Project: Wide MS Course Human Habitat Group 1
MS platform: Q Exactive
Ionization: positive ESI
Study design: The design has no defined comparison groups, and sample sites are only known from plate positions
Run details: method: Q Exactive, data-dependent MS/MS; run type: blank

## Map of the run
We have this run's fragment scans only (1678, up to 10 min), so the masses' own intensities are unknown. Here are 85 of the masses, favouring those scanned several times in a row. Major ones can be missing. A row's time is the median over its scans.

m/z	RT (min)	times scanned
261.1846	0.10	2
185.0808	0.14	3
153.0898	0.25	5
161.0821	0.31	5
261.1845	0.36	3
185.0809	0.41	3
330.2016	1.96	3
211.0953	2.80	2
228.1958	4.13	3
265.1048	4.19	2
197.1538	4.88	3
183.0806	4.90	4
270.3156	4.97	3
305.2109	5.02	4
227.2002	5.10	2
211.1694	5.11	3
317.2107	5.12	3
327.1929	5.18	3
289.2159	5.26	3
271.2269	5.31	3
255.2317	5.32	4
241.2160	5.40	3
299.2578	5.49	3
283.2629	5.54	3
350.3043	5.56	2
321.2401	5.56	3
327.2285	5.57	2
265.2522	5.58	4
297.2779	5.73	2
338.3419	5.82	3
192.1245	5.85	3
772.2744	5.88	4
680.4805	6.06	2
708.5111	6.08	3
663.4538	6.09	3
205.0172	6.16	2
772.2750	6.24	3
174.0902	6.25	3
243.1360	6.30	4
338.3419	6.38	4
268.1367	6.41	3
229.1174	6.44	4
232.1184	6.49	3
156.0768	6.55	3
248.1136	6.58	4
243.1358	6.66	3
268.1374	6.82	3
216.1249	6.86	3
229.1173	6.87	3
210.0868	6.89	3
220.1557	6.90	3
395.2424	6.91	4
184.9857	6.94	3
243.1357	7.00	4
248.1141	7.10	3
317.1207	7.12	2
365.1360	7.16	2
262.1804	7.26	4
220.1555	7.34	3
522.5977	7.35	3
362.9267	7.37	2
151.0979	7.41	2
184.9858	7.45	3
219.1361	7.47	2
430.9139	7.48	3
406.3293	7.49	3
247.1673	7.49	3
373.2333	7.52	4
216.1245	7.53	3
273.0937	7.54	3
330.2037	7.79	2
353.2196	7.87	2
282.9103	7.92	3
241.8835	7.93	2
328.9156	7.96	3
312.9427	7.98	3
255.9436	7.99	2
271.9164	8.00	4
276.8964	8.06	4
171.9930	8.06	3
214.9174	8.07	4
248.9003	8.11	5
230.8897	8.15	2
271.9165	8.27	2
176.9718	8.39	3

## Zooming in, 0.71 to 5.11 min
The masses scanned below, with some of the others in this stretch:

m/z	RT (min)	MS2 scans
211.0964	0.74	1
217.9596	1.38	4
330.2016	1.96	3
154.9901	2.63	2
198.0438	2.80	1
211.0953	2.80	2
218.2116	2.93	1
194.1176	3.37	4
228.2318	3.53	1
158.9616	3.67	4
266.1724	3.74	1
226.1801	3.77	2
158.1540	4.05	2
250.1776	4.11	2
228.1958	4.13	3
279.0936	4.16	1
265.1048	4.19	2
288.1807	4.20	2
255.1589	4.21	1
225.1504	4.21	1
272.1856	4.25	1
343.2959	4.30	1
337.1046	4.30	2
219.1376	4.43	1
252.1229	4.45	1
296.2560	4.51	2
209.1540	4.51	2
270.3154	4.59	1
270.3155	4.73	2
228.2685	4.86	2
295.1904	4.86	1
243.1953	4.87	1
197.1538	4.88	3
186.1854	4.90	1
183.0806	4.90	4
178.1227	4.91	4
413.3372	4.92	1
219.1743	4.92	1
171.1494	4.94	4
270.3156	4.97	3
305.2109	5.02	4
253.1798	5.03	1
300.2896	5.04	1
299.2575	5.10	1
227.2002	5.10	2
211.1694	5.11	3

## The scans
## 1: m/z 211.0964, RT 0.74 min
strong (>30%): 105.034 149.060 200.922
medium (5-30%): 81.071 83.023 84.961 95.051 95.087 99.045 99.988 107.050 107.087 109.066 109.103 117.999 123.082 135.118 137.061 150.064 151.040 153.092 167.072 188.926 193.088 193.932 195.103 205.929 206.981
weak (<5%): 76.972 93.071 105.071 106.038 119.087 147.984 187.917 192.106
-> [M+H]+ of C11H14O4; a weak lead is 2-(2-Hydroxyethoxy)ethyl benzoate, O=C(OCCOCCO)c1ccccc1 or something close to it. Estimated probability 0.52.
Possible structures for C11H14O4 [M+H]+ (probability): 2-(2-Hydroxyethoxy)ethyl benzoate, O=C(OCCOCCO)c1ccccc1: 42%; other: 58%
Peaks: m/z 81.071 C6H9+ (C5H6O4 lost); m/z 95.087 C7H11+ (C4H4O4 lost); m/z 99.045 C5H7O2+ (C6H8O2 lost); m/z 105.034 C7H5O+ (C4H10O3 lost); m/z 105.071 C8H9+ (C3H6O4 lost); m/z 107.050 C7H7O+ (C4H8O3 lost); m/z 107.087 C8H11+ (C3H4O4 lost); m/z 109.066 C7H9O+ (C4H6O3 lost); m/z 119.087 C9H11+ (C2H4O4 lost); m/z 137.061 C8H9O2+ (C3H6O2 lost); m/z 149.060 C9H9O2+ (C2H6O2 lost); m/z 151.040 C8H7O3+ (C3H8O lost); m/z 153.092 C9H13O2+ (C2H2O2 lost)

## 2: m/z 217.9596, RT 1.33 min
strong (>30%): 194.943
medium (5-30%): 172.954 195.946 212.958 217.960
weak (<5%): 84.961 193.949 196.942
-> Reads as inorganic or metal-containing ion. Estimated probability 0.80.

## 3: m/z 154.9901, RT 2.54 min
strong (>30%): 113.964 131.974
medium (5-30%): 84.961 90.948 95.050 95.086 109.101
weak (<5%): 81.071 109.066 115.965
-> Probably not a sample metabolite as such: iron adduct ion, FeC4H7N2O+. Estimated probability 0.92.

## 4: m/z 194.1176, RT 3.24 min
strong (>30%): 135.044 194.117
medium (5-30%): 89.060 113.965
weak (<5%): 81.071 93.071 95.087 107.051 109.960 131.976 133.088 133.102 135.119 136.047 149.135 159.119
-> The ion is C11H16NO2+. A better scan would help confirm this. Estimated probability 0.98.
Peaks: m/z 135.044 C8H7O2+ (C3H9N lost); m/z 194.117 precursor

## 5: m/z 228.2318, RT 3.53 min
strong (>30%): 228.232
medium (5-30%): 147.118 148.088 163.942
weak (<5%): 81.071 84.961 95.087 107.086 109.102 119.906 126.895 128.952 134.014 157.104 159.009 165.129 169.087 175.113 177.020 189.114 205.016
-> Ion formula probably C14H30NO+. A better scan would help confirm this.

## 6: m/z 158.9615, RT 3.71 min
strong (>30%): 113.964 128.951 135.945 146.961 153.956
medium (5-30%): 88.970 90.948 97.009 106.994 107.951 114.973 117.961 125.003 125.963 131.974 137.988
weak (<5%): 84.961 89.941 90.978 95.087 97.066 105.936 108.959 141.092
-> Reads as salt cluster ion. Estimated probability 0.80.

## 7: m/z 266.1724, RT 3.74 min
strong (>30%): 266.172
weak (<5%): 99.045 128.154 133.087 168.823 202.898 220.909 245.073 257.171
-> Ion formula probably C13H25NNaO3+. Another ion of the same compound would help confirm this.

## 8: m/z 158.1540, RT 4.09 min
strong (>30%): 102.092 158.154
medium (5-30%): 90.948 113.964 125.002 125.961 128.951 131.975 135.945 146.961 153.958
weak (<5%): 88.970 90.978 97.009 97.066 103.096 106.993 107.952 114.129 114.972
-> Ion formula probably C9H20NO+.

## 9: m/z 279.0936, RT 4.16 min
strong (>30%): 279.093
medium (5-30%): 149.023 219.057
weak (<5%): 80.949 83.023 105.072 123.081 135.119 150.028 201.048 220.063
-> Ion formula probably C18H16OP+.

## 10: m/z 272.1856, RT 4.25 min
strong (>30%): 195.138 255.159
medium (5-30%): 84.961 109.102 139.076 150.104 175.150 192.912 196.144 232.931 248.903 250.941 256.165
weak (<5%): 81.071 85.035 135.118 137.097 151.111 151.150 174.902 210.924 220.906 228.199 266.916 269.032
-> Ion C14H26NO4+, likely [M+NH4]+ of C14H22O4; structure open.

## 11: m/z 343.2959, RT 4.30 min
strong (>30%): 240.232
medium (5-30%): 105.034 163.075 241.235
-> The ion is C19H39N2O3+.

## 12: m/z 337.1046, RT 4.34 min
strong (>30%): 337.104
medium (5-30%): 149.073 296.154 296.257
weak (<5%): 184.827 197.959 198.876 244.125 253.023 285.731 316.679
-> The ion is C18H18NaO5+. Another ion of the same compound would help confirm this.

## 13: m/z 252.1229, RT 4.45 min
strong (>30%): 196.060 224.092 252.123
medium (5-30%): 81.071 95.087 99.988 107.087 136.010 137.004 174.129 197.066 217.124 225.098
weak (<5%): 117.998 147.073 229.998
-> Precursor loses C2H4 to 224.092, C4H8 to 196.060.

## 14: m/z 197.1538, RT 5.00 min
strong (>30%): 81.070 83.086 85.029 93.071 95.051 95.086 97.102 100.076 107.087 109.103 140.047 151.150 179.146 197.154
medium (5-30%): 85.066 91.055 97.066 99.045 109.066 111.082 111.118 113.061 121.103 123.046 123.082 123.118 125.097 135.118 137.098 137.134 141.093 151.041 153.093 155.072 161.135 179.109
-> The ion is C12H21O2+. A better scan would help confirm this.

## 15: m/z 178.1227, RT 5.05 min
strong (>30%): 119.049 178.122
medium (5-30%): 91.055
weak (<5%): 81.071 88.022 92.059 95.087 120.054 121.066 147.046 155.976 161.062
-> The ion is C11H16NO+. Estimated probability 1.00.
Peaks: m/z 91.055 C7H7+ (C4H9NO lost); m/z 119.049 C8H7O+ (C3H9N lost); m/z 178.122 precursor

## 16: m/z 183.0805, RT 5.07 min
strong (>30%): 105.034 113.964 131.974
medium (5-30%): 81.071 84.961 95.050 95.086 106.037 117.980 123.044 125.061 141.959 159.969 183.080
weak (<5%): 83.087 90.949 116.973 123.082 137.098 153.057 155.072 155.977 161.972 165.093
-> [M+H]+ of C13H10O: Benzophenone, O=C(c1ccccc1)c1ccccc1. Some main peaks are unassigned, so the spectrum may be mixed.

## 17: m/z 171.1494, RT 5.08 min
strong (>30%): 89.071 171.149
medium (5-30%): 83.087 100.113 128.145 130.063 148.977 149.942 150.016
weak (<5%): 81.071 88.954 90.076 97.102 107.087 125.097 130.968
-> Ion C9H19N2O+, likely [M+H]+ of C9H18N2O; structure open. Estimated probability 0.93.
Possible structures for C9H18N2O [M+H]+ (probability): 1-Cyclohexyl-3-ethylurea, CCNC(=O)NC1CCCCC1: 13%; other: 87%
Peaks: m/z 89.071 C3H9N2O+ (C6H10 lost); m/z 97.102 C7H13+ (C2H6N2O lost); m/z 100.113 C6H14N+ (C3H5NO lost); m/z 125.097 C8H13O+ (CH6N2 lost); m/z 171.149 precursor

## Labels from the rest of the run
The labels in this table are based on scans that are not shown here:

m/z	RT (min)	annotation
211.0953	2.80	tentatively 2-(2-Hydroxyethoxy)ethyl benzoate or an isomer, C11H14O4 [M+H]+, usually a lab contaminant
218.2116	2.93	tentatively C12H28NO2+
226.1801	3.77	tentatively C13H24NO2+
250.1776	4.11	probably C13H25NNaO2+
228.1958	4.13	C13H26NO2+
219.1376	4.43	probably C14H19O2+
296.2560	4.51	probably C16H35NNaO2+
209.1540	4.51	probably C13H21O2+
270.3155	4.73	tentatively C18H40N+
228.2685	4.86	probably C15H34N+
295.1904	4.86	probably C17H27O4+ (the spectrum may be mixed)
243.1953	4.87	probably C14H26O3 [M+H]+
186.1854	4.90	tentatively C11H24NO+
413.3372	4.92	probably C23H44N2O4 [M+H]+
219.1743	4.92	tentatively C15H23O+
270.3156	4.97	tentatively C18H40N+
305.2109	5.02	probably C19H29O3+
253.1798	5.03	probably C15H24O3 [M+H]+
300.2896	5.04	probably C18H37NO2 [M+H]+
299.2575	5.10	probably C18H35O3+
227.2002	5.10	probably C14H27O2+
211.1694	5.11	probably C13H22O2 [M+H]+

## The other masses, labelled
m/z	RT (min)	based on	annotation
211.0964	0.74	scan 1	tentatively 2-(2-Hydroxyethoxy)ethyl benzoate or an isomer, C11H14O4 [M+H]+, usually a lab contaminant
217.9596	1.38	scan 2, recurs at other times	probably an inorganic or metal-containing ion (perhaps background, or a peak's tail)
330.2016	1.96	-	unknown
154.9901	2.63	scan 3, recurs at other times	probably an iron adduct ion (perhaps background, or a peak's tail)
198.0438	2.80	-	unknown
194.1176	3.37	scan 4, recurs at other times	probably C11H16NO2+ (perhaps background, or a peak's tail)
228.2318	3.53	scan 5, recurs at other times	tentatively C14H30NO+ (perhaps background, or a peak's tail)
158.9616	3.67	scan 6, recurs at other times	probably a salt cluster ion (perhaps background, or a peak's tail)
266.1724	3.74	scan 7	tentatively C13H25NNaO3+
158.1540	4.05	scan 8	tentatively C9H20NO+
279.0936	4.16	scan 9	tentatively C18H16OP+
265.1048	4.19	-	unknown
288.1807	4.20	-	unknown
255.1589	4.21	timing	probably [M+H]+ of the molecule that gives 272.1856 (C14H22O4)
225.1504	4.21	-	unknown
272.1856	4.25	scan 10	probably C14H22O4 [M+NH4]+
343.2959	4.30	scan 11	probably C19H39N2O3+
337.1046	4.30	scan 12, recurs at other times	probably C18H18NaO5+ (perhaps background, or a peak's tail)
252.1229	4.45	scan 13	unknown
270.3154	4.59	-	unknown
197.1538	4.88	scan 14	probably C12H21O2+
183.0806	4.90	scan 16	likely Benzophenone, C13H10O [M+H]+ (the spectrum may be mixed), usually a lab contaminant
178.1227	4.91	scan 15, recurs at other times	C11H16NO+ (perhaps background, or a peak's tail)
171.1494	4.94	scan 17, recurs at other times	probably C9H18N2O [M+H]+ (perhaps background, or a peak's tail)

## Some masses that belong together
- At 4.25 min, 2 masses probably come from one molecule, C14H22O4: 272.1856 [M+NH4]+ and 255.1589 [M+H]+.